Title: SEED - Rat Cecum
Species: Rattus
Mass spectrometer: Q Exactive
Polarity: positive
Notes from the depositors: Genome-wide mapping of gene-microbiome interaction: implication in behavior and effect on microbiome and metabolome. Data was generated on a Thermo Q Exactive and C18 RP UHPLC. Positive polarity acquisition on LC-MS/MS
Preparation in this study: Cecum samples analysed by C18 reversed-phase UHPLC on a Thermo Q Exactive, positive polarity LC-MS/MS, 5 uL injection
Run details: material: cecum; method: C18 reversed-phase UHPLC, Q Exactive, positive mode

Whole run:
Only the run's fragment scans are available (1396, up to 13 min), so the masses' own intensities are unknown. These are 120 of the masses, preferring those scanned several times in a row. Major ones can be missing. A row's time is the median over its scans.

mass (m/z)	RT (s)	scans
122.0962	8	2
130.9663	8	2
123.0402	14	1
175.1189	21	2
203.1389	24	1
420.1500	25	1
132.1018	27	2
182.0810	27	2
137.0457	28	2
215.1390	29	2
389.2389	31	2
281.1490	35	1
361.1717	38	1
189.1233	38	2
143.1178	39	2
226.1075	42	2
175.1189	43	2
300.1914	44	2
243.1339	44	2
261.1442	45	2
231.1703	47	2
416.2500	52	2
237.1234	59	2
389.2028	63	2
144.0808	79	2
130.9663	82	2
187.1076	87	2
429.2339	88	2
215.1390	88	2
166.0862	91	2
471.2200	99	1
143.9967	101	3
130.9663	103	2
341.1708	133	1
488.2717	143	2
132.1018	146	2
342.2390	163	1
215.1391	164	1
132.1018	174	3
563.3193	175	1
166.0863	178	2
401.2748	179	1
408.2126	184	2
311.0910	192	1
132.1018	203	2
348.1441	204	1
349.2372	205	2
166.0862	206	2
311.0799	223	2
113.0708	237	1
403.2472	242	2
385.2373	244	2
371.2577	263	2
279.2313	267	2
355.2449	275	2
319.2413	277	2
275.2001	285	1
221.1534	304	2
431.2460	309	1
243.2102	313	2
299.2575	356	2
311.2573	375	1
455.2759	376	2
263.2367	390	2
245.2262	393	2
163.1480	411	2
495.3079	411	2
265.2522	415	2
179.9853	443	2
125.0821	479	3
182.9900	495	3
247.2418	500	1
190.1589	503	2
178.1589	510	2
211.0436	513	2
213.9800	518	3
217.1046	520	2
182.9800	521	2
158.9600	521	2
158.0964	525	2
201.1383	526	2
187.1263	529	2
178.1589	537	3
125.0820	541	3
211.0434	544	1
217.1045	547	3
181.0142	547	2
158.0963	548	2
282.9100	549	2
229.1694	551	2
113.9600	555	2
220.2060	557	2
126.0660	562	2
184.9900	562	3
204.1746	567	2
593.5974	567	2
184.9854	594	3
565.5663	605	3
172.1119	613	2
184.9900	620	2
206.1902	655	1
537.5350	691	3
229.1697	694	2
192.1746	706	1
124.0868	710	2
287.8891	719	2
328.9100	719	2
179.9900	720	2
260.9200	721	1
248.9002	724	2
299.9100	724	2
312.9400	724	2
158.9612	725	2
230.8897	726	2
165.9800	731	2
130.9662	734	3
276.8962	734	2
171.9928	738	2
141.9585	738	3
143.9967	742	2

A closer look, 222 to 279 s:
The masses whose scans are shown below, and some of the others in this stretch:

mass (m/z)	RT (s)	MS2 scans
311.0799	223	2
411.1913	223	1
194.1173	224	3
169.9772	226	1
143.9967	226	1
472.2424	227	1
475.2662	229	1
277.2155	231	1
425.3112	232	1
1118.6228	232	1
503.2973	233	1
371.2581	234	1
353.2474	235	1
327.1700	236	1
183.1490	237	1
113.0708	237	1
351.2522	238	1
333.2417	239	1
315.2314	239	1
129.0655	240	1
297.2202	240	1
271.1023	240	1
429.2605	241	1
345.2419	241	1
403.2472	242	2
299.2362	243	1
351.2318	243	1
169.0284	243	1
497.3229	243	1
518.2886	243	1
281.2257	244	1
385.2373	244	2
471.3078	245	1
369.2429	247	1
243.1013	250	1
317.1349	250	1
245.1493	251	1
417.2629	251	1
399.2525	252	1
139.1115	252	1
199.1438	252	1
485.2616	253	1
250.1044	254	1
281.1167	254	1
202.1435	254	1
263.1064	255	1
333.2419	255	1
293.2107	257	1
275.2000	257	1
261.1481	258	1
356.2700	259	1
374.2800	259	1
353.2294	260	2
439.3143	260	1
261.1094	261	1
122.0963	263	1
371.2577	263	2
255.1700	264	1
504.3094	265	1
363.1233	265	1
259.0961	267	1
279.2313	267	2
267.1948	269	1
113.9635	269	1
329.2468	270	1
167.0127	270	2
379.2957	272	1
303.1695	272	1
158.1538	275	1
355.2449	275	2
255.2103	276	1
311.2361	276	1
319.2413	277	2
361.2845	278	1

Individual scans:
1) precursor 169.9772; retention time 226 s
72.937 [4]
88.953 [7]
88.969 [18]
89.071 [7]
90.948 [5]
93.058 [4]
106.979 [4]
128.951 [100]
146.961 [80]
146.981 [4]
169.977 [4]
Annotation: Likely inorganic or metal-containing ion. Estimated probability 0.80.

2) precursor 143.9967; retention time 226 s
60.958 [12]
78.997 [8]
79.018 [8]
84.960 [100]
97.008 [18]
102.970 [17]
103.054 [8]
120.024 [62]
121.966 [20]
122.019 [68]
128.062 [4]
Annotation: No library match. No confident formula. By mass alone: 79.018 C5H3O+.

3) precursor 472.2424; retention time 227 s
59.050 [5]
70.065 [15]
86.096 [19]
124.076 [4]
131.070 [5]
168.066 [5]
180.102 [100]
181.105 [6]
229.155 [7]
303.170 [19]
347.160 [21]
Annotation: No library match. No confident formula. By mass alone: 131.070 C6H11O3+, 86.096 C5H12N+, 70.065 C4H8N+.

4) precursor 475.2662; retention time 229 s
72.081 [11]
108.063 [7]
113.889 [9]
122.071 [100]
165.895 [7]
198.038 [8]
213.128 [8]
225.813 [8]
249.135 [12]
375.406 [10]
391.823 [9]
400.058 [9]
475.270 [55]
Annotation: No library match. No confident formula. By mass alone: 122.071 C6H8N3+, 72.081 C4H10N+.

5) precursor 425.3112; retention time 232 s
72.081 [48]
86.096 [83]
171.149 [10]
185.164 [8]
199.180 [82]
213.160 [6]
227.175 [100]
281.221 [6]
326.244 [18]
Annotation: Tentative composition C22H41N4O4+. Estimated probability 0.59.
Assigned peaks:
- 326.244 C17H32N3O3+
- 281.221 C16H29N2O2+
- 227.175 C12H23N2O2+
- 213.160 C11H21N2O2+
- 199.180 C11H23N2O+
- 185.164 C10H21N2O+
- 171.149 C9H19N2O+
- 86.096 C5H12N+
- 72.081 C4H10N+

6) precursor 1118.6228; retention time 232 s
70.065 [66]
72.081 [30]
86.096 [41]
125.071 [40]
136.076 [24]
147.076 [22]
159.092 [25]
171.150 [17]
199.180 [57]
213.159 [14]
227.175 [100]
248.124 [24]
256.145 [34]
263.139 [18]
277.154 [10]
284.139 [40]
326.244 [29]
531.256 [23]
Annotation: Tentative composition C56H84N11O13+. Estimated probability 0.77. Likely class: Polypeptides.
Assigned peaks:
- 326.244 C17H32N3O3+
- 284.139 C16H18N3O2+
- 277.154 C15H21N2O3+
- 263.139 C14H19N2O3+
- 256.145 C15H18N3O+
- 248.124 C9H18N3O5+
- 227.175 C12H23N2O2+
- 213.159 C11H21N2O2+
- 199.180 C11H23N2O+
- 171.150 C9H19N2O+
- 159.092 C10H11N2+
- 147.076 C5H11N2O3+
- 136.076 C8H10NO+
- 125.071 C6H9N2O+
- 86.096 C5H12N+
- 72.081 C4H10N+
- 70.065 C4H8N+

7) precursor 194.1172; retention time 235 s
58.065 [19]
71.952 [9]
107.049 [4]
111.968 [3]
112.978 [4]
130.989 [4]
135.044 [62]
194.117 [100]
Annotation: Likely formula C11H16NO2 ([M]+, ion C11H16NO2+). Estimated probability 0.80.
Ranked candidates for C11H16NO2 [M]+:
- (4-carboxyphenyl)methyl-trimethylazanium, C[N+](C)(C)Cc1ccc(C(=O)O)cc1: 0.48
- (3-carboxyphenyl)methyl-trimethylazanium, C[N+](C)(C)Cc1cccc(C(=O)O)c1: 0.03
- not listed: 0.49
Assigned peaks:
- 194.117 C11H16NO2+ precursor
- 135.044 C8H7O2+
- 107.049 C7H7O+
- 58.065 C3H8N+

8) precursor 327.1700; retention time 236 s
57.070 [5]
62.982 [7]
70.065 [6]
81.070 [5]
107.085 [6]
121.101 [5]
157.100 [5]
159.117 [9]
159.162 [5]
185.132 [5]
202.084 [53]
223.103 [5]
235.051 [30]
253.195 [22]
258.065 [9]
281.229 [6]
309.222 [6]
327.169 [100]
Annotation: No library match. No confident formula. By mass alone: 159.117 C12H15+, 121.101 C9H13+, 107.085 C8H11+, 81.070 C6H9+, 70.065 C4H8N+, 57.070 C4H9+.

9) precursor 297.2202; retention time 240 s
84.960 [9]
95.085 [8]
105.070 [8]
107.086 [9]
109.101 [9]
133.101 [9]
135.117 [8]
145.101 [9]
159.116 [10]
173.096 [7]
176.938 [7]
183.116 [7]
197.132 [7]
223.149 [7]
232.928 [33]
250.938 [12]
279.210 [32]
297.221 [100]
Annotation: Composition C21H29O+; not identified further. A better scan would help confirm this. Estimated probability 0.92.
Assigned peaks:
- 297.221 C21H29O+ precursor
- 279.210 C21H27+
- 223.149 C17H19+
- 197.132 C15H17+
- 183.116 C14H15+
- 173.096 C12H13O+
- 159.116 C12H15+
- 145.101 C11H13+
- 135.117 C10H15+
- 133.101 C10H13+
- 109.101 C8H13+
- 107.086 C8H11+
- 105.070 C8H9+
- 95.085 C7H11+

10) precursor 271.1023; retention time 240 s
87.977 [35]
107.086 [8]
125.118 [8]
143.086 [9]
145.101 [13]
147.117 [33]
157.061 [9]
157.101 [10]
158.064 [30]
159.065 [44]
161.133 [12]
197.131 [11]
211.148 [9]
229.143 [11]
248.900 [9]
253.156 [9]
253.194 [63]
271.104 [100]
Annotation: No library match. No confident formula.

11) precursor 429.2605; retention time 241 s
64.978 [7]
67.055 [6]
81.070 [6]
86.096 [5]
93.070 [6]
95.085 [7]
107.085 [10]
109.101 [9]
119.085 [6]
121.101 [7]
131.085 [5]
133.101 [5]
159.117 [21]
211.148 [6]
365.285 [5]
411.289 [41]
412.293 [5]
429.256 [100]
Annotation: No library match. No confident formula. By mass alone: 159.117 C12H15+, 133.101 C10H13+, 131.085 C10H11+, 121.101 C9H13+, 119.085 C9H11+, 109.101 C8H13+, 107.085 C8H11+, 95.085 C7H11+, 93.070 C7H9+, 86.096 C5H12N+, 81.070 C6H9+, 67.055 C5H7+.

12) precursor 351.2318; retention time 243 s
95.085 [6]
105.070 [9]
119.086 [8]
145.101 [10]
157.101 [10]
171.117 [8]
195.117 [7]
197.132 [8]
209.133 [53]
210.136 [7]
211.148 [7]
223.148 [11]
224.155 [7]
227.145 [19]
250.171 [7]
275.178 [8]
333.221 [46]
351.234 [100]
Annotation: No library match. No confident formula. Mass differences fit H2O to 333.221. By mass alone: 171.117 C13H15+, 157.101 C12H13+, 145.101 C11H13+, 119.086 C9H11+, 105.070 C8H9+, 95.085 C7H11+.

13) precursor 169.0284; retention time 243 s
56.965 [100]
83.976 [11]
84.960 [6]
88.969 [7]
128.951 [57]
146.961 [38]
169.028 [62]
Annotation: Likely inorganic or metal-containing ion. Estimated probability 0.80.

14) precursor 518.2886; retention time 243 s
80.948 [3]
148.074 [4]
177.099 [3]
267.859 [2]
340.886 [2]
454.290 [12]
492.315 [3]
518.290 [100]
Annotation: Tentative composition C27H45NNaO5S+. A better scan would help confirm this.

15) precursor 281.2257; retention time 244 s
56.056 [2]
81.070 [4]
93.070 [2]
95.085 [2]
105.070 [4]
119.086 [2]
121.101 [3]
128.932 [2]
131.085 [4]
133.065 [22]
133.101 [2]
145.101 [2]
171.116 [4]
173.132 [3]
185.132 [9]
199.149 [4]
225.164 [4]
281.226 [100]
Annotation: Tentative composition C21H29+. A better scan would help confirm this. Estimated probability 0.89.
Assigned peaks:
- 281.226 C21H29+ precursor
- 225.164 C17H21+
- 199.149 C15H19+
- 185.132 C14H17+
- 173.132 C13H17+
- 171.116 C13H15+
- 145.101 C11H13+
- 133.101 C10H13+
- 131.085 C10H11+
- 121.101 C9H13+
- 119.086 C9H11+
- 105.070 C8H9+
- 95.085 C7H11+
- 93.070 C7H9+
- 81.070 C6H9+

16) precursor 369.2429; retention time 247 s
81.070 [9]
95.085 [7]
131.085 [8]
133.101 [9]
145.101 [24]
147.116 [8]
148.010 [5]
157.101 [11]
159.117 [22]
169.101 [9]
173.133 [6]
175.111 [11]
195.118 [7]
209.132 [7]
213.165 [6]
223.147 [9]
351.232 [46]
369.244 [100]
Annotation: Tentative composition C24H33O3+. Estimated probability 0.87.
Assigned peaks:
- 369.244 C24H33O3+ precursor
- 351.232 C24H31O2+
- 209.132 C16H17+
- 175.111 C12H15O+
- 173.133 C13H17+
- 169.101 C13H13+
- 159.117 C12H15+
- 157.101 C12H13+
- 147.116 C11H15+
- 145.101 C11H13+
- 133.101 C10H13+
- 131.085 C10H11+
- 95.085 C7H11+
- 81.070 C6H9+

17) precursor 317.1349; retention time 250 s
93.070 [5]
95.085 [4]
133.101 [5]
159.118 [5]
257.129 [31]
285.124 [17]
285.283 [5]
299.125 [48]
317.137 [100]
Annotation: Composition C16H22NaO5+; not identified further. A better scan would help confirm this.

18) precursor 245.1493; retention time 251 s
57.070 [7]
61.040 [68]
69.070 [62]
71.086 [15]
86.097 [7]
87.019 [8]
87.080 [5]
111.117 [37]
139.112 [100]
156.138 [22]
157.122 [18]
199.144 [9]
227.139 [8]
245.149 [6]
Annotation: [M+H]+ of C11H20N2O4; best candidate, uncertain: 2-(carbamoylcarbamoyl)-2-ethyl-3-methylhexanoic acid, CCCC(C)C(CC)(C(=O)O)C(=O)NC(N)=O. Estimated probability 0.67. Likely class: Carboxylic acids and derivatives.
Ranked candidates for C11H20N2O4 [M+H]+:
- 2-(carbamoylcarbamoyl)-2-ethyl-3-methylhexanoic acid, CCCC(C)C(CC)(C(=O)O)C(=O)NC(N)=O: 0.67
- not listed: 0.33
Assigned peaks:
- 245.149 C11H21N2O4+ precursor
- 227.139 C11H19N2O3+
- 199.144 C10H19N2O2+
- 157.122 C9H17O2+
- 156.138 C9H18NO+
- 139.112 C9H15O+
- 111.117 C8H15+
- 87.080 C5H11O+
- 87.019 C2H3N2O2+
- 86.097 C5H12N+
- 71.086 C5H11+
- 69.070 C5H9+
- 57.070 C4H9+

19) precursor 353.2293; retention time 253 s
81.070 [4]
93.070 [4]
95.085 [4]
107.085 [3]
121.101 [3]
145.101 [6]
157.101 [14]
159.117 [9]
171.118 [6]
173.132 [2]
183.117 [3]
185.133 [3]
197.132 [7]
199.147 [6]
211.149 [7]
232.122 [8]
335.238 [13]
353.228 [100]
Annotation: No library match. No confident formula. By mass alone: 173.132 C13H17+, 159.117 C12H15+, 157.101 C12H13+, 145.101 C11H13+, 121.101 C9H13+, 107.085 C8H11+, 95.085 C7H11+, 93.070 C7H9+, 81.070 C6H9+.

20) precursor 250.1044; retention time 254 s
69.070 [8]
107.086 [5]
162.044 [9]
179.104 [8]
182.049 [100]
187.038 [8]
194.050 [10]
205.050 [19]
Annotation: Tentative composition C11H17NNaO4+. Another ion of the same compound would help confirm this. Much of the strong signal is not assigned to this ion.

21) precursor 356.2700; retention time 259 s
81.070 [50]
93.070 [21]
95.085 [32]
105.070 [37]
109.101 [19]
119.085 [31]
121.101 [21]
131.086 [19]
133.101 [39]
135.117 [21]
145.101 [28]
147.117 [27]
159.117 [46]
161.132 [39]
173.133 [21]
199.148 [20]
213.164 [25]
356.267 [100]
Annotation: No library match. Candidate ion formulas, none certain: C22H34N3O+, score 0.14. By mass alone: 173.133 C13H17+, 161.132 C12H17+, 159.117 C12H15+, 147.117 C11H15+, 145.101 C11H13+, 135.117 C10H15+, 133.101 C10H13+, 131.086 C10H11+, 121.101 C9H13+, 119.085 C9H11+, 109.101 C8H13+, 105.070 C8H9+, 95.085 C7H11+, 93.070 C7H9+, 81.070 C6H9+.

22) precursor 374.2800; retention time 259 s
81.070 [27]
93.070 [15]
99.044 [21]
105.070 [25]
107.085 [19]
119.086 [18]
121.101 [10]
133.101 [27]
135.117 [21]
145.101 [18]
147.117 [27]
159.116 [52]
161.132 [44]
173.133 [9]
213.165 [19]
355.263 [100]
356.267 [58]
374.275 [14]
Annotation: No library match. No confident formula. By mass alone: 173.133 C13H17+, 161.132 C12H17+, 159.116 C12H15+, 147.117 C11H15+, 145.101 C11H13+, 135.117 C10H15+, 133.101 C10H13+, 121.101 C9H13+, 119.086 C9H11+, 107.085 C8H11+, 105.070 C8H9+, 99.044 C5H7O2+, 93.070 C7H9+, 81.070 C6H9+.

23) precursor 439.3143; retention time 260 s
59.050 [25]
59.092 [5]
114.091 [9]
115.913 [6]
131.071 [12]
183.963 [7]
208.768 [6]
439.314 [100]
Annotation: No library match. No confident formula. By mass alone: 131.071 C6H11O3+, 114.091 C6H12NO+, 59.050 C3H7O+.

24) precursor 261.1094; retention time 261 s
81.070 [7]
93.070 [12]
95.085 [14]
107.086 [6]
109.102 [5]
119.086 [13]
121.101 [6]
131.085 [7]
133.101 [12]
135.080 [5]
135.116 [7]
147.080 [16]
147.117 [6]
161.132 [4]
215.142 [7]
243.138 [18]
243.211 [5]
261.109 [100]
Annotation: Likely formula C13H18O4 ([M+Na]+, ion C13H18NaO4+). A better scan would help confirm this. Estimated probability 0.71.
Assigned peaks:
- 261.109 C13H18NaO4+ precursor
- 147.117 C11H15+
- 147.080 C10H11O+
- 135.116 C10H15+
- 135.080 C9H11O+
- 133.101 C10H13+
- 131.085 C10H11+
- 121.101 C9H13+
- 119.086 C9H11+
- 109.102 C8H13+
- 107.086 C8H11+
- 95.085 C7H11+
- 93.070 C7H9+
- 81.070 C6H9+

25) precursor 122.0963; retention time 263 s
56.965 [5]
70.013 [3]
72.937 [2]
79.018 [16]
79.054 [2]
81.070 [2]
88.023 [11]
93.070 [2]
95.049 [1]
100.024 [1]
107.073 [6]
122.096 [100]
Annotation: Likely formula C8H11N ([M+H]+, ion C8H12N+).

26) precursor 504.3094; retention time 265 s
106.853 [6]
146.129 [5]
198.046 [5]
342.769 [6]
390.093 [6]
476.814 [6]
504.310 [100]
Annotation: Tentative composition C27H47NNaO4S+. Another ion of the same compound would help confirm this.

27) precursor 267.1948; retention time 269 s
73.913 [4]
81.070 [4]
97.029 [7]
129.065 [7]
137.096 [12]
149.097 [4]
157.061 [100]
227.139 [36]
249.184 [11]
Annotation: Tentative composition C16H27O3+. Much of the strong signal is not assigned to this ion.

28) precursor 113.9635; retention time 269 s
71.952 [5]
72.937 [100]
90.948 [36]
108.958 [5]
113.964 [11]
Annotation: Probably not a sample metabolite as such: iron adduct ion, FeC2H4NO+. Estimated probability 0.97.

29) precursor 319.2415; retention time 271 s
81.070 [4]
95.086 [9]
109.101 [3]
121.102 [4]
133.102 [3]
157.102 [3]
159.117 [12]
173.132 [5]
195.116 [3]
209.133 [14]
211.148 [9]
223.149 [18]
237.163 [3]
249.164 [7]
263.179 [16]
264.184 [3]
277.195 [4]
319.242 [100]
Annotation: Tentative composition C24H31+. Estimated probability 0.77.
Assigned peaks:
- 319.242 C24H31+ precursor
- 277.195 C21H25+
- 263.179 C20H23+
- 249.164 C19H21+
- 237.163 C18H21+
- 223.149 C17H19+
- 211.148 C16H19+
- 209.133 C16H17+
- 195.116 C15H15+
- 173.132 C13H17+
- 159.117 C12H15+
- 157.102 C12H13+
- 133.102 C10H13+
- 121.102 C9H13+
- 109.101 C8H13+
- 95.086 C7H11+
- 81.070 C6H9+

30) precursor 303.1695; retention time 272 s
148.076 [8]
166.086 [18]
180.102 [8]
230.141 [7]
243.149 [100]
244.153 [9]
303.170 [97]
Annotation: [M+H]+ of C17H22N2O3; a weak lead is CCC1=C(C)C(=O)NC1=Cc1[nH]c(C)c(CCC(=O)O)c1C or something close to it. Estimated probability 0.52. Likely class: Tetrapyrroles and derivatives.
Ranked candidates for C17H22N2O3 [M+H]+:
- CCC1=C(C)C(=O)NC1=Cc1[nH]c(C)c(CCC(=O)O)c1C: 0.29
- CCC1=C(CC)C(=Cc2[nH]cc(CCC(=O)O)c2C)NC1=O: 0.05
- CCC1=C(C)C(=O)NC1=Cc1cc(C)c(CCCC(=O)O)[nH]1: 0.04
- not listed: 0.62
Assigned peaks:
- 303.170 C17H23N2O3+ precursor
- 243.149 C15H19N2O+
- 180.102 C10H14NO2+
- 166.086 C9H12NO2+
- 148.076 C9H10NO+

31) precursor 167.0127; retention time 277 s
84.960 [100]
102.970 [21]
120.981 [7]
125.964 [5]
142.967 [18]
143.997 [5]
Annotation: Likely inorganic or metal-containing ion. Estimated probability 0.80.

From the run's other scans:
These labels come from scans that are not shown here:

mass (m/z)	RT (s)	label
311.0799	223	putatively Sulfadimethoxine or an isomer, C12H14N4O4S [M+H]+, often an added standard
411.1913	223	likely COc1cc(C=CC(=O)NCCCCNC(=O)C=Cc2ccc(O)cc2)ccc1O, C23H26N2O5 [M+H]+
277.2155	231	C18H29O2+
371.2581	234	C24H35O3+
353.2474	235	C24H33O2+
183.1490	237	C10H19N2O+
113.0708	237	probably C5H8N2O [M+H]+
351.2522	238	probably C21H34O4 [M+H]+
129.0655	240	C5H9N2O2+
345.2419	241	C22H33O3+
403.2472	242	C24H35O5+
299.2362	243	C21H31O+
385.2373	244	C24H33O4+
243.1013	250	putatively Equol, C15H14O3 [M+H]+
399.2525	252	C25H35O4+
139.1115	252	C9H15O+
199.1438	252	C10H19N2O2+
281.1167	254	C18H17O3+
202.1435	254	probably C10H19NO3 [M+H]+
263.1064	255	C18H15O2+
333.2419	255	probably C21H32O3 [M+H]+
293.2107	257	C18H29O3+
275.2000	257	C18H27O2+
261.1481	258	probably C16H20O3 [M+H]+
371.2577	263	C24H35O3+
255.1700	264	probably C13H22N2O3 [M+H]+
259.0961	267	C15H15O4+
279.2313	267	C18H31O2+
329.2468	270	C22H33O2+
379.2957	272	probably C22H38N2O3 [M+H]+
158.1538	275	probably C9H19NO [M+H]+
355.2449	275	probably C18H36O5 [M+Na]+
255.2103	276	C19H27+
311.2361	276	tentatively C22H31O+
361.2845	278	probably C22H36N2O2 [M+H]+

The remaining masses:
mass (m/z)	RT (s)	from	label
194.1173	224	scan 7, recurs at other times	probably C11H16NO2 [M]+ (perhaps background, or a peak's tail)
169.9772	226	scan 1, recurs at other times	probably an inorganic or metal-containing ion (perhaps background, or a peak's tail)
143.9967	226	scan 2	unassigned
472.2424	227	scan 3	unassigned
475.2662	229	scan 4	unassigned
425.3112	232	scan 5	tentatively C22H41N4O4+
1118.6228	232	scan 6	tentatively C56H84N11O13+
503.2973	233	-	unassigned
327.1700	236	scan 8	unassigned
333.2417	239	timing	probably [M+H-H2O]+ of the molecule that gives 351.2522 (C21H34O4)
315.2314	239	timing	probably [M+H-2H2O]+ of the molecule that gives 351.2522 (C21H34O4)
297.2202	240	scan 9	probably C21H29O+
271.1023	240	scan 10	unassigned
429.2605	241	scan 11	unassigned
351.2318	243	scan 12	unassigned
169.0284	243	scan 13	probably an inorganic or metal-containing ion
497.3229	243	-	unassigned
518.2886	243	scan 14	tentatively C27H45NNaO5S+
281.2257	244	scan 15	tentatively C21H29+
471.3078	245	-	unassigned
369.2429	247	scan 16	tentatively C24H33O3+
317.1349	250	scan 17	probably C16H22NaO5+
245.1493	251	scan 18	tentatively 2-(carbamoylcarbamoyl)-2-ethyl-3-methylhexanoic acid, C11H20N2O4 [M+H]+
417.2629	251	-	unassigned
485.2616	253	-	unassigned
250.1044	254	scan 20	tentatively C11H17NNaO4+ (the spectrum may be mixed)
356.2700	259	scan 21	unassigned
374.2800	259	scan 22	unassigned
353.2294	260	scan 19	unassigned
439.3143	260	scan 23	unassigned
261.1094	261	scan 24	probably C13H18O4 [M+Na]+
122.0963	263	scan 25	probably C8H11N [M+H]+
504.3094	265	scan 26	tentatively C27H47NNaO4S+
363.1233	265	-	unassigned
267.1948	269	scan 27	tentatively C16H27O3+ (the spectrum may be mixed)
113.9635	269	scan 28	probably an iron adduct ion
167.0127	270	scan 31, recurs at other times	probably an inorganic or metal-containing ion (perhaps background, or a peak's tail)
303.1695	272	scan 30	tentatively CCC1=C(C)C(=O)NC1=Cc1[nH]c(C)c(CCC(=O)O)c1C or an isomer, C17H22N2O3 [M+H]+
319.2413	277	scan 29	tentatively C24H31+

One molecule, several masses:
- At 238 s, 3 masses probably come from one molecule, C21H34O4: 351.2522 [M+H]+, 333.2417 [M+H-H2O]+ and 315.2314 [M+H-2H2O]+.